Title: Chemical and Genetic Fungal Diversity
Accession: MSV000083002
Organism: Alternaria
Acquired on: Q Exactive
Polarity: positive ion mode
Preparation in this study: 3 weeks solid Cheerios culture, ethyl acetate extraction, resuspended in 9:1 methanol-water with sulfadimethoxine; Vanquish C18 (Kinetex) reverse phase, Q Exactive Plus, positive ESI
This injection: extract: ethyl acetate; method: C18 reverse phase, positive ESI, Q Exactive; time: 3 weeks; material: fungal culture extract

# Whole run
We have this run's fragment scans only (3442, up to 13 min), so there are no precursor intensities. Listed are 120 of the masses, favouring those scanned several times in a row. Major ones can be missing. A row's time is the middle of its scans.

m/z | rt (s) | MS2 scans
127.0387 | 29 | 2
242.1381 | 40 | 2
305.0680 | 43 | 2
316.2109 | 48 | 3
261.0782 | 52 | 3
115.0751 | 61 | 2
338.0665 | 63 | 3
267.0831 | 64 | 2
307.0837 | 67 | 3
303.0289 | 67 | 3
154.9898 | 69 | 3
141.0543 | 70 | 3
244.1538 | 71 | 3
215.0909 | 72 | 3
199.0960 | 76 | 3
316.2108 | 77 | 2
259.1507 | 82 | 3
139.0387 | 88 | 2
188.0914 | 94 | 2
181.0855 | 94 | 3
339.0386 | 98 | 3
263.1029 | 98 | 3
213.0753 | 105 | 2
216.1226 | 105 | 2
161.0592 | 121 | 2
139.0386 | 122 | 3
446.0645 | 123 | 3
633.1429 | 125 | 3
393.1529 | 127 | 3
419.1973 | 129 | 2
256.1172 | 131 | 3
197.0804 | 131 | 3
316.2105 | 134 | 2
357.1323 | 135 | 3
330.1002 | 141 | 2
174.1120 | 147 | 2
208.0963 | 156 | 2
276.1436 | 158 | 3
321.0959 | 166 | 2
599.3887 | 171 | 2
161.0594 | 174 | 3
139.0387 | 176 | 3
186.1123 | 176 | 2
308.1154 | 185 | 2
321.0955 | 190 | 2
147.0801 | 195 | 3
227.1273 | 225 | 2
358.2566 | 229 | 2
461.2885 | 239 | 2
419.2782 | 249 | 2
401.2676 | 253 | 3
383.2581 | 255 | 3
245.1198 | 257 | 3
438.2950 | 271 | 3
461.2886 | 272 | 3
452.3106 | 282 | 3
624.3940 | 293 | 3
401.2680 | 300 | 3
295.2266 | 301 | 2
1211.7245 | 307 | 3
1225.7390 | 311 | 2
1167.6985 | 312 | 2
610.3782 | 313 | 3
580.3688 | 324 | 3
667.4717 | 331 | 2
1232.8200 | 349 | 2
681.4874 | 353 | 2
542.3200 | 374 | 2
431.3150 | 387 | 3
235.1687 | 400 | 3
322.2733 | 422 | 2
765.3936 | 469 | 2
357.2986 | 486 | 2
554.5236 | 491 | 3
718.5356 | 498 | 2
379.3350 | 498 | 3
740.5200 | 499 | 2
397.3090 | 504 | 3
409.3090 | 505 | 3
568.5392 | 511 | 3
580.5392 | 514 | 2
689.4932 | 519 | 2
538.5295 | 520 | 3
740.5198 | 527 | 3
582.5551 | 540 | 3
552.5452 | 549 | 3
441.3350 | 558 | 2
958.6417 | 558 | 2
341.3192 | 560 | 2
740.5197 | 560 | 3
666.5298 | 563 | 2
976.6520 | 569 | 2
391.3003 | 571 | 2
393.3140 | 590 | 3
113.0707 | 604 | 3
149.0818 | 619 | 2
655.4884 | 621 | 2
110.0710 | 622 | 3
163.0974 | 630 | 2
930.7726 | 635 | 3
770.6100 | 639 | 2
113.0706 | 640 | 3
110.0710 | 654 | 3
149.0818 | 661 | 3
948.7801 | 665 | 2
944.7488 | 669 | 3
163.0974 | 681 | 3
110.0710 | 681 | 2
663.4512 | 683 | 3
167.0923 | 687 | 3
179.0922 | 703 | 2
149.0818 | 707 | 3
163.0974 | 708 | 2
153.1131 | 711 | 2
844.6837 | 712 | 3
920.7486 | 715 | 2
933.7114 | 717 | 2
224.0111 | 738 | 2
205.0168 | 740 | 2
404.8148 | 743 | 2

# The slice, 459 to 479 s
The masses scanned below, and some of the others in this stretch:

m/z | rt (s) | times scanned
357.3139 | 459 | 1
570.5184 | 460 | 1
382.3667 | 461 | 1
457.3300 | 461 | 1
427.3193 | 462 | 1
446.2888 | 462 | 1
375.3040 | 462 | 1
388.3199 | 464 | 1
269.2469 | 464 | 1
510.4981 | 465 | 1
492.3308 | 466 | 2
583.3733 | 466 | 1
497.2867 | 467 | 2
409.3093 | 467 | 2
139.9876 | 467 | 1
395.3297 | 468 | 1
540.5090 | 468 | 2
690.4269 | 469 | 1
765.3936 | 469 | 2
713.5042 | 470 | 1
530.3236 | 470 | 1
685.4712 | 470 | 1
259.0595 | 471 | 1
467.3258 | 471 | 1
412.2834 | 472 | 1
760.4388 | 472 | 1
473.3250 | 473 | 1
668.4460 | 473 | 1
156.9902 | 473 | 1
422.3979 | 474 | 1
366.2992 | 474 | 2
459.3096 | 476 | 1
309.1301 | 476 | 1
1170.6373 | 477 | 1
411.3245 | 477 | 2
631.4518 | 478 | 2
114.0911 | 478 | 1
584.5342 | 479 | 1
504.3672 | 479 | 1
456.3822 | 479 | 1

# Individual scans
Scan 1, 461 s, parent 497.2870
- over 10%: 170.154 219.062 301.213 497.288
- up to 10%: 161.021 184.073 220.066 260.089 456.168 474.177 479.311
Tentative composition C28H42NaO6+.
Peak formulas, by exact mass:
  161.021: C7H6NaO3+
  219.062: C10H12NaO4+
  301.213: C18H30NaO2+
  497.288: precursor

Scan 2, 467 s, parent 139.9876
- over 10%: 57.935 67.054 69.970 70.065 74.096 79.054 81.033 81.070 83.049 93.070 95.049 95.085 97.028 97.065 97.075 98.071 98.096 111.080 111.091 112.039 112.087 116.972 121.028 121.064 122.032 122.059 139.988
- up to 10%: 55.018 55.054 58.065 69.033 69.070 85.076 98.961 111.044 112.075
No confident formula. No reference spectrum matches.

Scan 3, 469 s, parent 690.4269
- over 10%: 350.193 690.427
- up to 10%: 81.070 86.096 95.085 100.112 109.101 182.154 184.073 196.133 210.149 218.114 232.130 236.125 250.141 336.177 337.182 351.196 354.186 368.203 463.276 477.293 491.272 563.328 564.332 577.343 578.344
Likely formula C35H61N3O9 ([M+Na]+, ion C35H61N3NaO9+).
Peak formulas, by exact mass:
  81.070: C6H9+
  100.112: C6H14N+
  182.154: C11H20NO+
  196.133: C11H18NO2+
  210.149: C12H20NO2+
  218.114: C11H17NNaO2+
  232.130: C12H19NNaO2+
  236.125: C11H19NNaO3+
  250.141: C12H21NNaO3+
  336.177: C16H27NNaO5+
  350.193: C17H29NNaO5+
  354.186: C13H28N3O8+
  463.276: C23H40N2NaO6+
  563.328: C28H48N2NaO8+
  577.343: C29H50N2NaO8+
  690.427: precursor

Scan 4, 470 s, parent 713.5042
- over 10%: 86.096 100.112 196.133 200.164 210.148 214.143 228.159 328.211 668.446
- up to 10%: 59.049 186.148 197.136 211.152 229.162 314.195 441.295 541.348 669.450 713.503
Mass differences fit C2H7N to 668.446. Tentative formulas, best first: C37H69N4O9+ 0.80. Assuming C37H69N4O9+: fragments: 668.446 C35H62N3O9+, 541.348 C28H49N2O8+, 441.295 C23H41N2O6+, 328.211 C17H30NO5+, 314.195 C16H28NO5+, 228.159 C12H22NO3+, 214.143 C11H20NO3+, 210.148 C12H20NO2+, 200.164 C11H22NO2+, 196.133 C11H18NO2+, 186.148 C10H20NO2+, 100.112 C6H14N+, 86.096 C5H12N+, 59.049 C3H7O+. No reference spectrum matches.

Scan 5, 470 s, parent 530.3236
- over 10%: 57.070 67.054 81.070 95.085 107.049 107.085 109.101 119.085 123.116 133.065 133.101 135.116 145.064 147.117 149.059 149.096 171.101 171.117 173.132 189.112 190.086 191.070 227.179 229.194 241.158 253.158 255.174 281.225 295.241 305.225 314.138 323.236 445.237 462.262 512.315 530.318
Likely formula C34H43NO4 ([M+H]+, ion C34H44NO4+).
Peak formulas, by exact mass:
  57.070: C4H9+
  67.054: C5H7+
  81.070: C6H9+
  95.085: C7H11+
  107.049: C7H7O+
  107.085: C8H11+
  109.101: C8H13+
  119.085: C9H11+
  123.116: C9H15+
  133.065: C9H9O+
  133.101: C10H13+
  135.116: C10H15+
  145.064: C10H9O+
  147.117: C11H15+
  149.059: C9H9O2+
  149.096: C10H13O+
  171.101: C9H15O3+
  171.117: C13H15+
  173.132: C13H17+
  189.112: C9H17O4+
  190.086: C11H12NO2+
  191.070: C11H11O3+
  227.179: C17H23+
  229.194: C17H25+
  241.158: C17H21O+
  253.158: C18H21O+
  255.174: C18H23O+
  281.225: C21H29+
  295.241: C22H31+
  305.225: C23H29+
  314.138: C18H20NO4+
  323.236: C23H31O+
  445.237: C29H33O4+
  462.262: C29H36NO4+
  512.315: C34H42NO3+

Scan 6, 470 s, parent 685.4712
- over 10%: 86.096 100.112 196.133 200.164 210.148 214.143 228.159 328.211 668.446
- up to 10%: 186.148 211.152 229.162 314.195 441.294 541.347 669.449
Elutes with scan 3, and the two masses fit one molecule, C35H61N3O9, as [M+Na]+ there and [M+NH4]+ here. So this ion is probably C35H65N4O9+.
Ranked candidates for C35H61N3O9 [M+NH4]+:
  Enniatin A1, CCC(C)C1C(=O)OC(C(C)C)C(=O)N(C)C(C(C)CC)C(=O)OC(C(C)C)C(=O)N(C)C(C(C)C)C(=O)OC(C(C)C)C(=O)N1C (0.10)
  CCC(C)C1C(=O)OC(C(C)C)C(=O)N(C)C(CC(C)C)C(=O)OC(C(C)C)C(=O)N(C)C(C(C)C)C(=O)OC(C(C)C)C(=O)N1C (0.03)
  none of these (0.87)
Peak formulas, by exact mass:
  86.096: C5H12N+
  100.112: C6H14N+
  186.148: C10H20NO2+
  196.133: C11H18NO2+
  200.164: C11H22NO2+
  210.148: C12H20NO2+
  214.143: C11H20NO3+
  228.159: C12H22NO3+
  314.195: C16H28NO5+
  328.211: C17H30NO5+
  441.294: C23H41N2O6+
  541.347: C28H49N2O8+
  668.446: C35H62N3O9+

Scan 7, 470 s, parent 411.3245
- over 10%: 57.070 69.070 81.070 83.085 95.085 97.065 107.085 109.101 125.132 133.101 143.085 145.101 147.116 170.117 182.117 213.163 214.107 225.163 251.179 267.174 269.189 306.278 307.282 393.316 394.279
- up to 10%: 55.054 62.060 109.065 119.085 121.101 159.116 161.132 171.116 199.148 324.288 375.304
Composition C28H43O2+; not identified further. Class: Steroids and steroid derivatives.
Peak formulas, by exact mass:
  55.054: C4H7+
  57.070: C4H9+
  69.070: C5H9+
  81.070: C6H9+
  83.085: C6H11+
  95.085: C7H11+
  97.065: C6H9O+
  107.085: C8H11+
  109.065: C7H9O+
  109.101: C8H13+
  119.085: C9H11+
  125.132: C9H17+
  133.101: C10H13+
  143.085: C11H11+
  145.101: C11H13+
  147.116: C11H15+
  159.116: C12H15+
  161.132: C12H17+
  171.116: C13H15+
  199.148: C15H19+
  213.163: C16H21+
  225.163: C17H21+
  251.179: C19H23+
  267.174: C19H23O+
  269.189: C19H25O+
  375.304: C28H39+

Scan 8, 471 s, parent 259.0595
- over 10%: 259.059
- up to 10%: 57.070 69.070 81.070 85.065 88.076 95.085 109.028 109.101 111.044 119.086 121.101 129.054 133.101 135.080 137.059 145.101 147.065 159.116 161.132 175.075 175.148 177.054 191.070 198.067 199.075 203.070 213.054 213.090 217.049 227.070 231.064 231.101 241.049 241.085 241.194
Composition C14H11O5+; not identified further. This scan alone may not settle the call.

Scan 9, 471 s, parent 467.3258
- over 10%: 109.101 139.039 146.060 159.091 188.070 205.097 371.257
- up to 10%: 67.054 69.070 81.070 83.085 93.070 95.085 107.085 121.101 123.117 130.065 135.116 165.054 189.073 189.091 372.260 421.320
Likely formula C29H42N2O3 ([M+H]+, ion C29H43N2O3+). This scan alone may not settle the call.
Peak formulas, by exact mass:
  67.054: C5H7+
  69.070: C5H9+
  81.070: C6H9+
  95.085: C7H11+
  109.101: C8H13+
  130.065: C9H8N+
  139.039: C7H7O3+
  146.060: C9H8NO+
  159.091: C10H11N2+
  165.054: C9H9O3+
  188.070: C11H10NO2+
  205.097: C11H13N2O2+
  371.257: C24H35O3+
  421.320: C28H41N2O+

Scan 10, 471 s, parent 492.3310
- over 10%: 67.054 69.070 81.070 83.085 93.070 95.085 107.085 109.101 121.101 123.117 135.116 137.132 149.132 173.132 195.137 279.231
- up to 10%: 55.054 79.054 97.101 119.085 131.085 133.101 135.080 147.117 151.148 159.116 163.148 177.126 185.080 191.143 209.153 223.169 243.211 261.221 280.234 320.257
Likely formula C28H42O6 ([M+NH4]+, ion C28H46NO6+).
Peak formulas, by exact mass:
  55.054: C4H7+
  67.054: C5H7+
  69.070: C5H9+
  79.054: C6H7+
  81.070: C6H9+
  83.085: C6H11+
  93.070: C7H9+
  95.085: C7H11+
  97.101: C7H13+
  107.085: C8H11+
  109.101: C8H13+
  119.085: C9H11+
  123.117: C9H15+
  131.085: C10H11+
  133.101: C10H13+
  135.080: C9H11O+
  135.116: C10H15+
  137.132: C10H17+
  147.117: C11H15+
  149.132: C11H17+
  151.148: C11H19+
  159.116: C12H15+
  163.148: C12H19+
  173.132: C13H17+
  177.126: C12H17O+
  185.080: C9H13O4+
  191.143: C13H19O+
  195.137: C12H19O2+
  209.153: C13H21O2+
  223.169: C14H23O2+
  243.211: C18H27+
  261.221: C18H29O+
  279.231: C18H31O2+
  320.257: C20H34NO2+

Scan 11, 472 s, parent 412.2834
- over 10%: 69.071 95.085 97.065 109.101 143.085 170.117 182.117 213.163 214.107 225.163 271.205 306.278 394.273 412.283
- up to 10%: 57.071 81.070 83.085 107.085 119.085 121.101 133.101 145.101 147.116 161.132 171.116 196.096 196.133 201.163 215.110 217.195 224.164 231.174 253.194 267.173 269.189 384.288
Composition C26H38NO3+; not identified further.
Peak formulas, by exact mass:
  69.071: C5H9+
  81.070: C6H9+
  83.085: C6H11+
  95.085: C7H11+
  97.065: C6H9O+
  107.085: C8H11+
  109.101: C8H13+
  119.085: C9H11+
  133.101: C10H13+
  143.085: C11H11+
  145.101: C11H13+
  147.116: C11H15+
  161.132: C12H17+
  170.117: C9H16NO2+
  171.116: C13H15+
  182.117: C10H16NO2+
  196.096: C10H14NO3+
  196.133: C11H18NO2+
  201.163: C15H21+
  213.163: C16H21+
  217.195: C16H25+
  224.164: C13H22NO2+
  225.163: C17H21+
  231.174: C16H23O+
  253.194: C19H25+
  267.173: C19H23O+
  269.189: C19H25O+
  271.205: C19H27O+
  384.288: C25H38NO2+
  394.273: C26H36NO2+
  412.283: precursor

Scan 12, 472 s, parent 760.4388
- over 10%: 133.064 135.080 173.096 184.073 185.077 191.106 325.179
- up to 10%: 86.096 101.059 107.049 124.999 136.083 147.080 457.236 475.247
Low-mass fragments fit 135.080 C9H11O+, 107.049 C7H7O+, 86.096 C5H12N+. No confident formula. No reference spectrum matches.

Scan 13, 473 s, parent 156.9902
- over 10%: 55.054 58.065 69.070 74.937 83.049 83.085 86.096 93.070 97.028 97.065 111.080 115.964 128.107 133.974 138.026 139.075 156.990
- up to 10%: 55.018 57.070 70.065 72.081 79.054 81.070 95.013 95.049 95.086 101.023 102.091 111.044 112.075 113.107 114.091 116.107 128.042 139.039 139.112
No confident formula. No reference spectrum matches.

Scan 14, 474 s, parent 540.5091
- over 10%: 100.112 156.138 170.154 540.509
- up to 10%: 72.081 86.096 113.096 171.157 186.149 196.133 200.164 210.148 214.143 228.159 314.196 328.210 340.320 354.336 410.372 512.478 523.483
Tentative formulas, best first: C32H66N3O3+ 0.57. Top candidate: [M+H]+ of C32H65N3O3. Assuming C32H66N3O3+: assigned product ions: 410.372 C24H48N3O2+, 354.336 C22H44NO2+, 228.159 C12H22NO3+, 214.143 C11H20NO3+, 200.164 C11H22NO2+, 186.149 C10H20NO2+, 170.154 C10H20NO+, 156.138 C9H18NO+, 100.112 C6H14N+, 86.096 C5H12N+. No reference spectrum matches.

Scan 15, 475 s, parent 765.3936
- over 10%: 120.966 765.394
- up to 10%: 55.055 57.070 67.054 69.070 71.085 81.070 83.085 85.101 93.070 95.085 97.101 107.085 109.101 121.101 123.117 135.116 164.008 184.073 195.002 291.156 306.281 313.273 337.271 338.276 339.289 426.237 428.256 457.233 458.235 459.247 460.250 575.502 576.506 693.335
Low-mass fragments fit 135.116 C10H15+, 123.117 C9H15+, 109.101 C8H13+, 107.085 C8H11+, 97.101 C7H13+, 95.085 C7H11+, 93.070 C7H9+, 85.101 C6H13+, 83.085 C6H11+, 81.070 C6H9+, 71.085 C5H11+, 69.070 C5H9+, 67.054 C5H7+, 57.070 C4H9+, 55.055 C4H7+. No confident formula. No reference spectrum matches.

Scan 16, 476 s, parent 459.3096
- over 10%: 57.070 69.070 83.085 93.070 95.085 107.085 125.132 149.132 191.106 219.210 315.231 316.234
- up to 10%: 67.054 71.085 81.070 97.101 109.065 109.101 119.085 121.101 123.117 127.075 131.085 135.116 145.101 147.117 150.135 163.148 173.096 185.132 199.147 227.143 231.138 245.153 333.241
Tentatively Chaxine B, CC(C)C(C)C=CC(C)C1CCC2C(=CC(=O)OC3(C)CCC(O)CC3=O)C(=O)CCC21C or a related isomer (C28H42O5, [M+H]+).
Ranked candidates for C28H42O5 [M+H]+:
  Chaxine B, CC(C)C(C)C=CC(C)C1CCC2C(=CC(=O)OC3(C)CCC(O)CC3=O)C(=O)CCC21C (0.41)
  CC(C)C(C)C=CC(C)C1CCC2C(=CC(=O)OC3CCC(C)(O)C(=O)C3)C(=O)CCC21C (0.16)
  none of these (0.43)
Peak formulas, by exact mass:
  57.070: C4H9+
  69.070: C5H9+
  81.070: C6H9+
  83.085: C6H11+
  93.070: C7H9+
  95.085: C7H11+
  107.085: C8H11+
  109.065: C7H9O+
  109.101: C8H13+
  123.117: C9H15+
  125.132: C9H17+
  127.075: C7H11O2+
  135.116: C10H15+
  145.101: C11H13+
  147.117: C11H15+
  149.132: C11H17+
  163.148: C12H19+
  173.096: C12H13O+
  191.106: C12H15O2+
  199.147: C15H19+
  219.210: C16H27+
  227.143: C16H19O+
  231.138: C15H19O2+
  245.153: C16H21O2+
  315.231: C21H31O2+
  333.241: C21H33O3+

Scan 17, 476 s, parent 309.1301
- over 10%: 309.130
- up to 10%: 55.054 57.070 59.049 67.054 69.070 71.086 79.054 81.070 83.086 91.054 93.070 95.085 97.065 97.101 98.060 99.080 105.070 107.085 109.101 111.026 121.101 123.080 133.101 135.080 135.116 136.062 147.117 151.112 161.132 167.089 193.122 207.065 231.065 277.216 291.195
Tentative composition C14H22NaO6+. This scan alone may not settle the call.
Peak formulas, by exact mass:
  55.054: C4H7+
  57.070: C4H9+
  59.049: C3H7O+
  67.054: C5H7+
  69.070: C5H9+
  71.086: C5H11+
  79.054: C6H7+
  81.070: C6H9+
  83.086: C6H11+
  91.054: C7H7+
  93.070: C7H9+
  95.085: C7H11+
  97.065: C6H9O+
  97.101: C7H13+
  99.080: C6H11O+
  105.070: C8H9+
  107.085: C8H11+
  109.101: C8H13+
  123.080: C8H11O+
  133.101: C10H13+
  135.080: C9H11O+
  135.116: C10H15+
  147.117: C11H15+
  151.112: C10H15O+
  161.132: C12H17+
  193.122: C12H17O2+
  207.065: C11H11O4+
  309.130: precursor

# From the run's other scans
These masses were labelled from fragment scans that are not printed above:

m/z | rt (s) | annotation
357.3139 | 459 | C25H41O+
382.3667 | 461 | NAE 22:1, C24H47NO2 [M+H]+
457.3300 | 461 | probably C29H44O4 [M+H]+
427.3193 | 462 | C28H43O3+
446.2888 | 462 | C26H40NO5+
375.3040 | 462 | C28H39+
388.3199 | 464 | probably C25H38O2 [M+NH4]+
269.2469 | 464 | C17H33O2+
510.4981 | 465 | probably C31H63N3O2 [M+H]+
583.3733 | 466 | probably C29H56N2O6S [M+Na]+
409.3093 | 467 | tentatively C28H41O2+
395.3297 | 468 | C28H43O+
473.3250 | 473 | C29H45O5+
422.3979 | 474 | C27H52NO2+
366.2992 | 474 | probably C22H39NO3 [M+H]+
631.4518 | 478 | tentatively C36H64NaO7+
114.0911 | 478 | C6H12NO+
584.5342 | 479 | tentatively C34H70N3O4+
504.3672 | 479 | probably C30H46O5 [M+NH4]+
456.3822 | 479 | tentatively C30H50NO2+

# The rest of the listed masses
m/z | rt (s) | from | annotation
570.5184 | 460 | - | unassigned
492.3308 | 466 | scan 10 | probably C28H42O6 [M+NH4]+
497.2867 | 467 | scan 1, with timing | probably [M+Na]+ of the molecule that gives 492.3308 (C28H42O6)
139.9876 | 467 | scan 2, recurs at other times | unassigned (perhaps background, or a peak's tail)
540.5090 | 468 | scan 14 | unassigned
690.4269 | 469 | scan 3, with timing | probably [M+Na]+ of the molecule that gives 685.4712 (C35H61N3O9)
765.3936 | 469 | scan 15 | unassigned
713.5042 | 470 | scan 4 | unassigned
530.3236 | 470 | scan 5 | probably C34H43NO4 [M+H]+
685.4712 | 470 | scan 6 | probably C35H61N3O9 [M+NH4]+
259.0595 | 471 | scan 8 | probably C14H11O5+
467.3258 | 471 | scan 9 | probably C29H42N2O3 [M+H]+
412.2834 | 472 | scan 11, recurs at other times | C26H38NO3+ (perhaps background, or a peak's tail)
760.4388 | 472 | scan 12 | unassigned
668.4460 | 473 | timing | probably [M+H]+ of the molecule that gives 685.4712 (C35H61N3O9)
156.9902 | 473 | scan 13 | unassigned
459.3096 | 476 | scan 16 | tentatively Chaxine B or an isomer, C28H42O5 [M+H]+
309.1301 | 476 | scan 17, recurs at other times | tentatively C14H22NaO6+ (perhaps background, or a peak's tail)
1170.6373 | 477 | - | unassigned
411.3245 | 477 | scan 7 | C28H43O2+

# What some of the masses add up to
- At 466 s, 2 masses probably come from one molecule, C28H42O6: 492.3308 [M+NH4]+ and 497.2867 [M+Na]+.
- At 470 s, 3 masses probably come from one molecule, C35H61N3O9: 685.4712 [M+NH4]+, 668.4460 [M+H]+ and 690.4269 [M+Na]+.